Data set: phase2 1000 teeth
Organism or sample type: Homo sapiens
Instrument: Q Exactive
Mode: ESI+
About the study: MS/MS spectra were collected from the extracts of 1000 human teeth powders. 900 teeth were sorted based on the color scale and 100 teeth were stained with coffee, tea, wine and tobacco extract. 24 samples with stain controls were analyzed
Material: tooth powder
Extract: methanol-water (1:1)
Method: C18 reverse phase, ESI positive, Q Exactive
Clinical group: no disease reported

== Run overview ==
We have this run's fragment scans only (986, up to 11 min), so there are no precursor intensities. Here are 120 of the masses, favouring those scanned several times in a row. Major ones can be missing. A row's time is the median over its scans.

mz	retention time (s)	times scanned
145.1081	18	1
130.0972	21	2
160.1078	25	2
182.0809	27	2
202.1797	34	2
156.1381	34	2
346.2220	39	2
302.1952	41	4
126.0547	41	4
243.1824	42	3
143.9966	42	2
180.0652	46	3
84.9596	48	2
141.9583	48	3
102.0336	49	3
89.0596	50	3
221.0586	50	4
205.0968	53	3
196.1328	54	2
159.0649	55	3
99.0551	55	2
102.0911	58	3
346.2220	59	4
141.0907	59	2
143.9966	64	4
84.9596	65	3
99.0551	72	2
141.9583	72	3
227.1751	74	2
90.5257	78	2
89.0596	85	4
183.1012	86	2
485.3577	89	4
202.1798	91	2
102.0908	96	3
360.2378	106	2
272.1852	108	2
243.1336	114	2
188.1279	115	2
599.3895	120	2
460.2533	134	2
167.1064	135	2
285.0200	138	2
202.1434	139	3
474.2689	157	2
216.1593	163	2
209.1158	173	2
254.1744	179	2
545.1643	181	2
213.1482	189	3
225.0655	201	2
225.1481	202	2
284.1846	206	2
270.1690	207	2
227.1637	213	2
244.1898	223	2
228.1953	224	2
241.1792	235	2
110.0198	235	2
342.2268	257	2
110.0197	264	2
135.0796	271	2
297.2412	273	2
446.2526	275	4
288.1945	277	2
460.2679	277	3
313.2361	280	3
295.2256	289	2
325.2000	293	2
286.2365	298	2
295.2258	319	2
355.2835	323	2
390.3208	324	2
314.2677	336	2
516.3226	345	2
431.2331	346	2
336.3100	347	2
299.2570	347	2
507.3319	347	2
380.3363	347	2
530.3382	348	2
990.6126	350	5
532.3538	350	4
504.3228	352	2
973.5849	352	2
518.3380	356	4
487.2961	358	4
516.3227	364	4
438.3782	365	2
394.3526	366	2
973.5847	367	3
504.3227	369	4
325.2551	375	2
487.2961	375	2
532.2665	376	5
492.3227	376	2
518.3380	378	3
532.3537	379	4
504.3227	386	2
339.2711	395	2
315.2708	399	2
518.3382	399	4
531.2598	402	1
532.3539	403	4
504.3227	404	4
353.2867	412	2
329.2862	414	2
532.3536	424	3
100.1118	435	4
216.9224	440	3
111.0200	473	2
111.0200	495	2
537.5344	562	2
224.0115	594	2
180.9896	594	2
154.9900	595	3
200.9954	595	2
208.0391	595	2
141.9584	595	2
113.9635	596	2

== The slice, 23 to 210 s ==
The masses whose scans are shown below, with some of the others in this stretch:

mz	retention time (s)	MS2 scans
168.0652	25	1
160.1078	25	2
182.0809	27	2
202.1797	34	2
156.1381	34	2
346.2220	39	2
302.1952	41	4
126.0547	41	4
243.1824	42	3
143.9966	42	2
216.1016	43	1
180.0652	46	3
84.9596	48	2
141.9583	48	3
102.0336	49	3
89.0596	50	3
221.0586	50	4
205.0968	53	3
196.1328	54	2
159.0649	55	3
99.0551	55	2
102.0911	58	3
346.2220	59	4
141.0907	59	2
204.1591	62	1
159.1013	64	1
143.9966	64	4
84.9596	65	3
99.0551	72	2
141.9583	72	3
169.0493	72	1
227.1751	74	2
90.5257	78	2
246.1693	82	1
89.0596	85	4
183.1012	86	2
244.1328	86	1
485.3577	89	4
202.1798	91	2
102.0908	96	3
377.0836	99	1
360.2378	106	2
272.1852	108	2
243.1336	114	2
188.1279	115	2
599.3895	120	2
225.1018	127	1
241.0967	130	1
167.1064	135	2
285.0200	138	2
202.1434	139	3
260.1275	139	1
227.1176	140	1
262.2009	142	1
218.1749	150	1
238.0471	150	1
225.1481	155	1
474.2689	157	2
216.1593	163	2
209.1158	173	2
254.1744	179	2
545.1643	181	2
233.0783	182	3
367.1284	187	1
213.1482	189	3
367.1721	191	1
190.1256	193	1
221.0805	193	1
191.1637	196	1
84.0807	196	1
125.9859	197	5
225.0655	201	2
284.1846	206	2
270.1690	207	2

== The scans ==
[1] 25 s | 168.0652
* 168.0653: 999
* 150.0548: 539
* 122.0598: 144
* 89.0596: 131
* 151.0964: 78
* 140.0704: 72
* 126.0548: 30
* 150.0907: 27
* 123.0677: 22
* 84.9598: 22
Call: Ion C8H10NO3+, likely [M+H]+ of C8H9NO3; structure open. Estimated probability 0.97.
Possible structures for C8H9NO3 [M+H]+ (probability):
  0.28 Pyridoxal, Cc1ncc(CO)c(C=O)c1O
  0.06 3-(5-hydroxy-2-pyridinyl)propanoic acid, O=C(O)CCc1ccc(O)cn1
  0.06 3-(3-hydroxy-2-pyridinyl)propanoic acid, O=C(O)CCc1ncccc1O
  0.60 none of these
Assigned peaks:
  168.0653 = C8H10NO3+ precursor
  150.0548 = C8H8NO2+ (loss of H2O)
  140.0704 = C7H10NO2+ (loss of CO)
  126.0548 = C6H8NO2+ (loss of C2H2O)
  122.0598 = C7H8NO+ (loss of CH2O2)

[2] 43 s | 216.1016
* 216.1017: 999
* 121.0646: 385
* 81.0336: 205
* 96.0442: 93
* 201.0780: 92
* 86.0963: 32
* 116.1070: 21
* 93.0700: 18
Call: The ion is C13H14NO2+. Estimated probability 0.99.
Assigned peaks:
  216.1017 = C13H14NO2+ precursor
  201.0780 = C12H11NO2+•
  121.0646 = C8H9O+ (loss of C5H5NO)
  96.0442 = C5H6NO+
  93.0700 = C7H9+
  81.0336 = C5H5O+

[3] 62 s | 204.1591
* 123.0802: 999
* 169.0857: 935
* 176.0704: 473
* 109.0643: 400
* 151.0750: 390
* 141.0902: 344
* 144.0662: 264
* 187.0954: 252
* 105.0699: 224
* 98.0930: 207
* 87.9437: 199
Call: Ion formula probably C10H22NO3+.

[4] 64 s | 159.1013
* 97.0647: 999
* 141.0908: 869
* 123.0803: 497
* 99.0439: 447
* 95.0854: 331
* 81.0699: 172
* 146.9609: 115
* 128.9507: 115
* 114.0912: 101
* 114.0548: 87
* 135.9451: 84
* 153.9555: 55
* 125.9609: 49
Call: Ion C8H15O3+, likely [M+H]+ of C8H14O3; structure open. Estimated probability 0.93.
Possible structures for C8H14O3 [M+H]+ (probability):
  0.10 7-keto-n-caprylic acid, CC(=O)CCCCCC(=O)O
  0.90 none of these
Assigned peaks:
  141.0908 = C8H13O2+ (loss of H2O)
  123.0803 = C8H11O+ (loss of 2 H2O)
  99.0439 = C5H7O2+ (loss of C3H8O)
  97.0647 = C6H9O+ (loss of C2H6O2)
  95.0854 = C7H11+ (loss of CH2O2 + H2O)
  81.0699 = C6H9+ (loss of C2H6O3)

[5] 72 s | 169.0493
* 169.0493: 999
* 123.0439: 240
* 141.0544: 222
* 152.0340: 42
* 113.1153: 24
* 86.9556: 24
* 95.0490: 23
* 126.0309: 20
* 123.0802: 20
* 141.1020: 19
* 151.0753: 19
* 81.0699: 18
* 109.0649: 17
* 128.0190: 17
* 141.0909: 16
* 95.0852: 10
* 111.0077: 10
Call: Ion C8H9O4+, likely [M+H]+ of C8H8O4; structure open. Estimated probability 0.90.
Possible structures for C8H8O4 [M+H]+ (probability):
  0.05 2,3,5-trihydroxy-6-methylbenzaldehyde, Cc1c(O)cc(O)c(O)c1C=O
  0.04 2,3-Dihydroxy-4-methoxybenzaldehyde, COc1ccc(C=O)c(O)c1O
  0.04 4,4a-dihydrocyclopenta[d][1,3]dioxin-6-yl formate, O=COC1=CC2COCOC2=C1
  0.87 none of these
Assigned peaks:
  169.0493 = C8H9O4+ precursor
  141.0544 = C7H9O3+ (loss of CO)
  123.0439 = C7H7O2+ (loss of CH2O2)
  111.0077 = C5H3O3+ (loss of C3H6O)
  95.0490 = C6H7O+ (loss of C2H2O3)
  81.0699 = C6H9+ (loss of C2O4)

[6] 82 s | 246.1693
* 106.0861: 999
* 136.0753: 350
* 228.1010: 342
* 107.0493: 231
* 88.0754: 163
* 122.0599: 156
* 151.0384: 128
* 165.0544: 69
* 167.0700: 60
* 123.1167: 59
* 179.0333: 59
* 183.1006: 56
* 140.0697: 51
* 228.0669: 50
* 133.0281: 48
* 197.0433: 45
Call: Ion formula probably C12H24NO4+. Estimated probability 0.84.
Assigned peaks:
  183.1006 = C10H15O3+
  123.1167 = C9H15+
  122.0599 = C7H8NO+
  107.0493 = C7H7O+
  106.0861 = C4H12NO2+
  88.0754 = C4H10NO+

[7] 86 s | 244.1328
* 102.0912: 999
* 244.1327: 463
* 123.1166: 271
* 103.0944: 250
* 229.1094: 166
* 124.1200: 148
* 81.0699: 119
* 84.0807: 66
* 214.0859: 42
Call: The ion is C15H18NO2+. Estimated probability 0.98.
Possible structures for C15H17NO2 [M+H]+ (probability):
  0.14 4-methoxy-N-(4-methoxyphenyl)-N-methylaniline, COc1ccc(N(C)c2ccc(OC)cc2)cc1
  0.86 none of these
Assigned peaks:
  244.1327 = C15H18NO2+ precursor
  229.1094 = C14H15NO2+•
  214.0859 = C13H12NO2+ (loss of C2H6)
  123.1166 = C9H15+
  102.0912 = C5H12NO+
  84.0807 = C5H10N+
  81.0699 = C6H9+

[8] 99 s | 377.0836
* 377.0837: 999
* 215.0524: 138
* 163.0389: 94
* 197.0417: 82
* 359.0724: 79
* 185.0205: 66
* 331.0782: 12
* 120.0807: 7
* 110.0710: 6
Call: Chlorogenic Acid, C16H18O9, [M+Na]+, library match (level 2). SMILES O=C(C=Cc1ccc(O)c(O)c1)OC1CC(O)(C(=O)O)CC(O)C1O. Compound class: Organic oxygen compounds > Organooxygen compounds.
Assigned peaks:
  377.0837 = C16H18NaO9+ precursor
  359.0724 = C16H16NaO8+ (loss of H2O)
  215.0524 = C7H12NaO6+
  197.0417 = C7H10NaO5+
  185.0205 = C9H6NaO3+
  163.0389 = C9H7O3+ caffeoyl acylium

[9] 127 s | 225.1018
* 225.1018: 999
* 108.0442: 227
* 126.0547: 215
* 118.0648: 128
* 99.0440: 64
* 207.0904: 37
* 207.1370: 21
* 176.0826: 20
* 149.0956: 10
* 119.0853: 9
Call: The ion is C14H13N2O+. Estimated probability 0.98.
Assigned peaks:
  225.1018 = C14H13N2O+ precursor
  118.0648 = C8H8N+
  108.0442 = C6H6NO+

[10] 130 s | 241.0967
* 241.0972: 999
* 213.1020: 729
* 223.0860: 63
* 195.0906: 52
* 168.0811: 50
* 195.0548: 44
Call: Ion C14H13N2O2+, likely [M+H]+ of C14H12N2O2; structure open. Estimated probability 0.95.
Possible structures for C14H12N2O2 [M+H]+ (probability):
  0.38 1-Ethyl-beta-carboline-3-carboxylic acid, CCc1nc(C(=O)O)cc2c1[nH]c1ccccc12
  0.04 1,4-dimethyl-5H-pyrido[4,3-b]indole-3-carboxylic acid, Cc1c(C(=O)O)nc(C)c2c1[nH]c1ccccc12
  0.58 none of these
Assigned peaks:
  241.0972 = C14H13N2O2+ precursor
  223.0860 = C14H11N2O+ (loss of H2O)
  213.1020 = C13H13N2O+ (loss of CO)
  195.0906 = C13H11N2+ (loss of CH2O2)
  195.0548 = C12H7N2O+ (loss of C2H6O)
  168.0811 = C12H10N+ (loss of C2H3NO2)

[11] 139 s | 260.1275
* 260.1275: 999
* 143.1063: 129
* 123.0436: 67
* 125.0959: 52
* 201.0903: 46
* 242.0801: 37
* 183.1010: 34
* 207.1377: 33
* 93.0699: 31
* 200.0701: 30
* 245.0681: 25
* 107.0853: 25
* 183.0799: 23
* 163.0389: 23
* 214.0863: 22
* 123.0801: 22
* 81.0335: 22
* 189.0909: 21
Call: The ion is C15H18NO3+. Estimated probability 0.98.
Assigned peaks:
  260.1275 = C15H18NO3+ precursor
  214.0863 = C13H12NO2+ (loss of C2H6O)
  201.0903 = C13H13O2+ (loss of C2H5NO)
  200.0701 = C12H10NO2+ (loss of C3H8O)
  189.0909 = C12H13O2+ (loss of C3H5NO)
  183.1010 = C10H15O3+ (loss of C5H3N)
  183.0799 = C13H11O+ (loss of C2H7NO2)
  163.0389 = C9H7O3+ (loss of C6H11N)
  125.0959 = C8H13O+
  123.0801 = C8H11O+
  123.0436 = C7H7O2+
  107.0853 = C8H11+
  93.0699 = C7H9+
  81.0335 = C5H5O+

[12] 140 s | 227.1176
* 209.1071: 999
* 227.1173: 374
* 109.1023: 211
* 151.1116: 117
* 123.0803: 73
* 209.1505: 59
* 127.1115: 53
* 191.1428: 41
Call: The ion is C14H15N2O+. Estimated probability 1.00.
Assigned peaks:
  227.1173 = C14H15N2O+ precursor
  209.1071 = C14H13N2+ (loss of H2O)
  123.0803 = C8H11O+

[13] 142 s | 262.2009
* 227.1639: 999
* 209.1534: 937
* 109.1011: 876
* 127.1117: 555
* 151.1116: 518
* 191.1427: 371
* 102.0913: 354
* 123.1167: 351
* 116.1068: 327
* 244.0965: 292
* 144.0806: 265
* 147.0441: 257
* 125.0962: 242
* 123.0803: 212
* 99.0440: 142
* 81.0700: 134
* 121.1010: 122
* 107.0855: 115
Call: The ion is C13H28NO4+. Estimated probability 1.00.
Assigned peaks:
  227.1639 = C13H23O3+ (loss of H2O + NH3)
  209.1534 = C13H21O2+ (loss of 2 H2O + NH3)
  191.1427 = C13H19O+
  151.1116 = C10H15O+
  127.1117 = C8H15O+
  125.0962 = C8H13O+
  123.1167 = C9H15+
  123.0803 = C8H11O+
  121.1010 = C9H13+
  109.1011 = C8H13+
  107.0855 = C8H11+
  99.0440 = C5H7O2+
  81.0700 = C6H9+

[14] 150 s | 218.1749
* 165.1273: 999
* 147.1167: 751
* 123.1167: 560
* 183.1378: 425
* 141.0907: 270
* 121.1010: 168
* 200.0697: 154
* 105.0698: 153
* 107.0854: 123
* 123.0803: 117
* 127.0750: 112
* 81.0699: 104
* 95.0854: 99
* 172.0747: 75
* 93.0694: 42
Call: Ion C11H24NO3+, likely [M+NH4]+ of C11H20O3; structure open. Estimated probability 0.93.
Possible structures for C11H20O3 [M+NH4]+ (probability):
  0.09 CC(O)CCCCCC1CCC(=O)O1 (in silico)
  0.03 CC(C)(O)CCCCC1CCC(=O)O1 (in silico)
  0.03 CCC(O)CCCCC1CCC(=O)O1 (in silico)
  0.85 none of these
Assigned peaks:
  183.1378 = C11H19O2+ (loss of H2O + NH3)
  165.1273 = C11H17O+ (loss of 2 H2O + NH3)
  147.1167 = C11H15+
  141.0907 = C8H13O2+
  123.1167 = C9H15+
  123.0803 = C8H11O+
  121.1010 = C9H13+
  107.0854 = C8H11+
  105.0698 = C8H9+
  95.0854 = C7H11+
  93.0694 = C7H9+
  81.0699 = C6H9+

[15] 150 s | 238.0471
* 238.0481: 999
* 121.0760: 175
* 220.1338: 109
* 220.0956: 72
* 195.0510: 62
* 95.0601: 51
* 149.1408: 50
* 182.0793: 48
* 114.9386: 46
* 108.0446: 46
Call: Ion formula probably C12H9NNaO3+. Another ion of the same compound would help confirm this.

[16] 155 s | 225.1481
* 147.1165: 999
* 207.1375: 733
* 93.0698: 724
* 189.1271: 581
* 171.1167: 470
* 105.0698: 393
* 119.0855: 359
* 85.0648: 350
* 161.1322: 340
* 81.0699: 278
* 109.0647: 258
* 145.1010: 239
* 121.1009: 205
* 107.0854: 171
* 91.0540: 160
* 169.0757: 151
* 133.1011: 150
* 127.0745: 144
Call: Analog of 7-methylidene-10-oxo-4-propan-2-ylundec-5-enoic acid (C=C(C=CC(CCC(=O)O)C(C)C)CCC(C)=O); mass difference -28.0313, -C2H4. Formula C13H20O3, [M+H]+. Treat the relationship as a lead only.
Assigned peaks:
  207.1375 = C13H19O2+ (loss of H2O)
  189.1271 = C13H17O+ (loss of 2 H2O)
  171.1167 = C13H15+ (loss of 3 H2O)
  161.1322 = C12H17+ (loss of CH2O2 + H2O)
  147.1165 = C11H15+ (loss of C2H6O3)
  145.1010 = C11H13+
  133.1011 = C10H13+ (loss of C3H8O3)
  127.0745 = C7H11O2+ (loss of C6H10O)
  121.1009 = C9H13+
  119.0855 = C9H11+
  109.0647 = C7H9O+
  107.0854 = C8H11+
  105.0698 = C8H9+
  93.0698 = C7H9+
  91.0540 = C7H7+
  85.0648 = C5H9O+
  81.0699 = C6H9+

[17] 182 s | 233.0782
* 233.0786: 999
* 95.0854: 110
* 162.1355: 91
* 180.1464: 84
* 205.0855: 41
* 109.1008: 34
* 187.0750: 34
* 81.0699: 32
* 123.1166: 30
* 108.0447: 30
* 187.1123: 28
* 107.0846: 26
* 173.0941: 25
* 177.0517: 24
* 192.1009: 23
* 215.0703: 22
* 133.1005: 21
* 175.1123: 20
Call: Ion formula probably C11H14NaO4+.

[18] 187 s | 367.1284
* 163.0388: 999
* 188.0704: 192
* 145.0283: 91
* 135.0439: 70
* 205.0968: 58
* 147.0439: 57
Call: Putatively N-Caffeoyltryptophan (C20H18N2O5, [M+H]+): O=C(C=Cc1ccc(O)c(O)c1)NC(Cc1c[nH]c2ccccc12)C(=O)O. Class: Organic acids and derivatives > Carboxylic acids and derivatives.
Assigned peaks:
  205.0968 = C11H13N2O2+
  188.0704 = C11H10NO2+
  163.0388 = C9H7O3+ caffeoyl acylium
  145.0283 = C9H5O2+
  135.0439 = C8H7O2+

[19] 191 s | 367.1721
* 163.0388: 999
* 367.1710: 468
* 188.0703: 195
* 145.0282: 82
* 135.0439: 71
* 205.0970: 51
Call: Ion C17H28NaO7+, likely [M+Na]+ of C17H28O7; structure open. Another ion of the same compound would help confirm this. Estimated probability 0.74.
Assigned peaks:
  367.1710 = C17H28NaO7+ precursor
  163.0388 = C9H7O3+
  145.0282 = C9H5O2+
  135.0439 = C8H7O2+

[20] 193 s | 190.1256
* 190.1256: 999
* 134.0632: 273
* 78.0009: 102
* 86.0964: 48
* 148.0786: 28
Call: Ion C9H20NOS+, likely [M+H]+ of C9H19NOS; structure open. Estimated probability 0.87.
Assigned peaks:
  190.1256 = C9H20NOS+ precursor
  148.0786 = C6H14NOS+ (loss of C3H6)
  134.0632 = C5H12NOS+ (loss of C4H8)
  86.0964 = C5H12N+
  78.0009 = CH4NOS+

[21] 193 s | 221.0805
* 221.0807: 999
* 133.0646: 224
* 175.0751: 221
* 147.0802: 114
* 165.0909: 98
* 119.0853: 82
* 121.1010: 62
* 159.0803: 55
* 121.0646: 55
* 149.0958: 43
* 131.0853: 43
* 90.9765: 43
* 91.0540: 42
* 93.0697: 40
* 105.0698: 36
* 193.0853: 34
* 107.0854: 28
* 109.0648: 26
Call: The ion is C12H13O4+. Estimated probability 1.00.
Assigned peaks:
  221.0807 = C12H13O4+ precursor
  193.0853 = C11H13O3+ (loss of CO)
  175.0751 = C11H11O2+ (loss of CH2O2)
  165.0909 = C10H13O2+ (loss of C2O2)
  159.0803 = C11H11O+ (loss of CH2O3)
  149.0958 = C10H13O+ (loss of C2O3)
  147.0802 = C10H11O+ (loss of C2H2O3)
  133.0646 = C9H9O+ (loss of C3H4O3)
  131.0853 = C10H11+ (loss of C2H2O4)
  121.1010 = C9H13+ (loss of C3O4)
  121.0646 = C8H9O+
  119.0853 = C9H11+
  109.0648 = C7H9O+
  107.0854 = C8H11+
  105.0698 = C8H9+
  93.0697 = C7H9+
  91.0540 = C7H7+

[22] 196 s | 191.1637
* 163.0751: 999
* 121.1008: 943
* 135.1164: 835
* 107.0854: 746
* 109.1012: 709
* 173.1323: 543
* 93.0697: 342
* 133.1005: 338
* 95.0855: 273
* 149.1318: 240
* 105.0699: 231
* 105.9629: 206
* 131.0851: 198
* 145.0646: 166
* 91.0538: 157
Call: No annotation.

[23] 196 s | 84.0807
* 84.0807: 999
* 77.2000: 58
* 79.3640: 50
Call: The ion is C5H10N+. May be an in-source fragment.

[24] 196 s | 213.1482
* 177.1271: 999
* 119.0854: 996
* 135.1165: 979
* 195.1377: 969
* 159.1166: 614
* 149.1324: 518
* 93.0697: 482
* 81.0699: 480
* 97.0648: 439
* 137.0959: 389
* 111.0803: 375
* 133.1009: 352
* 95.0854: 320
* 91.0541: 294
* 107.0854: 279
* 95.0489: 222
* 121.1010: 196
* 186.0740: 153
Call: Ion C12H21O3+, likely [M+H]+ of C12H20O3; structure open. Estimated probability 0.88.
Assigned peaks:
  195.1377 = C12H19O2+ (loss of H2O)
  177.1271 = C12H17O+ (loss of 2 H2O)
  159.1166 = C12H15+ (loss of 3 H2O)
  149.1324 = C11H17+ (loss of CH2O2 + H2O)
  137.0959 = C9H13O+ (loss of C3H8O2)
  135.1165 = C10H15+ (loss of C2H6O3)
  133.1009 = C10H13+
  121.1010 = C9H13+ (loss of C3H8O3)
  119.0854 = C9H11+
  111.0803 = C7H11O+
  107.0854 = C8H11+
  97.0648 = C6H9O+
  95.0854 = C7H11+
  95.0489 = C6H7O+
  93.0697 = C7H9+
  91.0541 = C7H7+
  81.0699 = C6H9+

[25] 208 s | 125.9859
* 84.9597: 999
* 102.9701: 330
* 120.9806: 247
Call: Probably not a sample metabolite as such: calcium adduct ion, CaC3H4NO2+. Estimated probability 0.65.

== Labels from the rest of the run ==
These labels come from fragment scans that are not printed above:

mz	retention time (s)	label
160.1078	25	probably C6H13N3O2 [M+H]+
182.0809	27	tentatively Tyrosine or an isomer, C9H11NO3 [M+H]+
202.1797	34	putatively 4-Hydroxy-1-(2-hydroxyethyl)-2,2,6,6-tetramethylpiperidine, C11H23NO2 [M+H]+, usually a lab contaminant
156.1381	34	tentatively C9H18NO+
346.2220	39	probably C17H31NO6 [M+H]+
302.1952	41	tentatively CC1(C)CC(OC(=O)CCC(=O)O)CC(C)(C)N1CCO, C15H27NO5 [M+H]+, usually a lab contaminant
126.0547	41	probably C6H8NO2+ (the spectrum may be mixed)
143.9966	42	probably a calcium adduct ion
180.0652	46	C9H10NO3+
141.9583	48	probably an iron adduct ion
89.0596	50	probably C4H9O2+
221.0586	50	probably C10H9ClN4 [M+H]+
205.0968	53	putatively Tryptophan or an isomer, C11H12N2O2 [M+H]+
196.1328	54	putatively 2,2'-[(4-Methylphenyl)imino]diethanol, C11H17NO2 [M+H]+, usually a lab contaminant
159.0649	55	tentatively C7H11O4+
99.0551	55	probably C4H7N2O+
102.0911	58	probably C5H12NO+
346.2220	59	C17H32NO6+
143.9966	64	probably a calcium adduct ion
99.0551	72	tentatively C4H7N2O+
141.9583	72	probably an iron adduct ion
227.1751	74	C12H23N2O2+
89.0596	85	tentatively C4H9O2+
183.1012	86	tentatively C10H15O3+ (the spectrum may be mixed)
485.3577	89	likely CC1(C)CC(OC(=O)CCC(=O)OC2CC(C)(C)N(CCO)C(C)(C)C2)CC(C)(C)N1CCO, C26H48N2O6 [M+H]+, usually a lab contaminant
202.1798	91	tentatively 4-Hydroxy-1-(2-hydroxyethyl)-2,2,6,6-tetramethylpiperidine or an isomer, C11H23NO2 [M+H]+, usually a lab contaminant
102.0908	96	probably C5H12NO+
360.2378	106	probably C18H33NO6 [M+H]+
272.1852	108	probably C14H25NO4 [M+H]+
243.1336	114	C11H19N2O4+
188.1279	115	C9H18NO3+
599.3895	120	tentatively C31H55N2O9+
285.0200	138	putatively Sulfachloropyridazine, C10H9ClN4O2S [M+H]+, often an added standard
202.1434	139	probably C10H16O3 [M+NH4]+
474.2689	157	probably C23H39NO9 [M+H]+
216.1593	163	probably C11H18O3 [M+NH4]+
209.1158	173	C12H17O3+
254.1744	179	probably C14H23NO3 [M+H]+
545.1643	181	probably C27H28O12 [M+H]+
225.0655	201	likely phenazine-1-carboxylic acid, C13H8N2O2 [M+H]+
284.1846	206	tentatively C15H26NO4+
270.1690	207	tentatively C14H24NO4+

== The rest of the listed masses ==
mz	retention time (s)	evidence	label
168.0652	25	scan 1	probably C8H9NO3 [M+H]+
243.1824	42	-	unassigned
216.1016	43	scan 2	C13H14NO2+
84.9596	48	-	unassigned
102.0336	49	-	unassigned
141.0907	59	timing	probably [M+H-H2O]+ of the molecule that gives 159.1013 (C8H14O3)
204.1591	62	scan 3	tentatively C10H22NO3+
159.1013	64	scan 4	probably C8H14O3 [M+H]+
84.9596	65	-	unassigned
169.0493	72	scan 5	probably C8H8O4 [M+H]+
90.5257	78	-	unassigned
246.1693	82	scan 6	tentatively C12H24NO4+
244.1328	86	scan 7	C15H18NO2+
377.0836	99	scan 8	putatively Chlorogenic Acid, C16H18O9 [M+Na]+
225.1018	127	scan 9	C14H13N2O+
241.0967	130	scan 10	probably C14H12N2O2 [M+H]+
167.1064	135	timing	probably [M+H-H2O]+ of the molecule that gives 202.1434 (C10H16O3)
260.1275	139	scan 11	C15H18NO3+
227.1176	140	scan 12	C14H15N2O+
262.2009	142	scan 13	C13H28NO4+
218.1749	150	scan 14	probably C11H20O3 [M+NH4]+
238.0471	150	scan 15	tentatively C12H9NNaO3+
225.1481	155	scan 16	probably C13H20O3 [M+H]+
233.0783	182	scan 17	tentatively C11H14NaO4+
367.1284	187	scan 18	putatively N-Caffeoyltryptophan, C20H18N2O5 [M+H]+
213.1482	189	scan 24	probably C12H20O3 [M+H]+
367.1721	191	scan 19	probably C17H28O7 [M+Na]+
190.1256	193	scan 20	probably C9H19NOS [M+H]+
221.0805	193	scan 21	C12H13O4+
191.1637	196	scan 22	unassigned
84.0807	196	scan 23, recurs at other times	probably C5H10N+ (perhaps background, or a peak's tail)
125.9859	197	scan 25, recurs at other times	probably a calcium adduct ion (perhaps background, or a peak's tail)

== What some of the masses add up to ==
- At 64 s, 2 masses probably come from one molecule, C8H14O3: 159.1013 [M+H]+ and 141.0907 [M+H-H2O]+.
- At 139 s, 2 masses probably come from one molecule, C10H16O3: 202.1434 [M+NH4]+ and 167.1064 [M+H-H2O]+.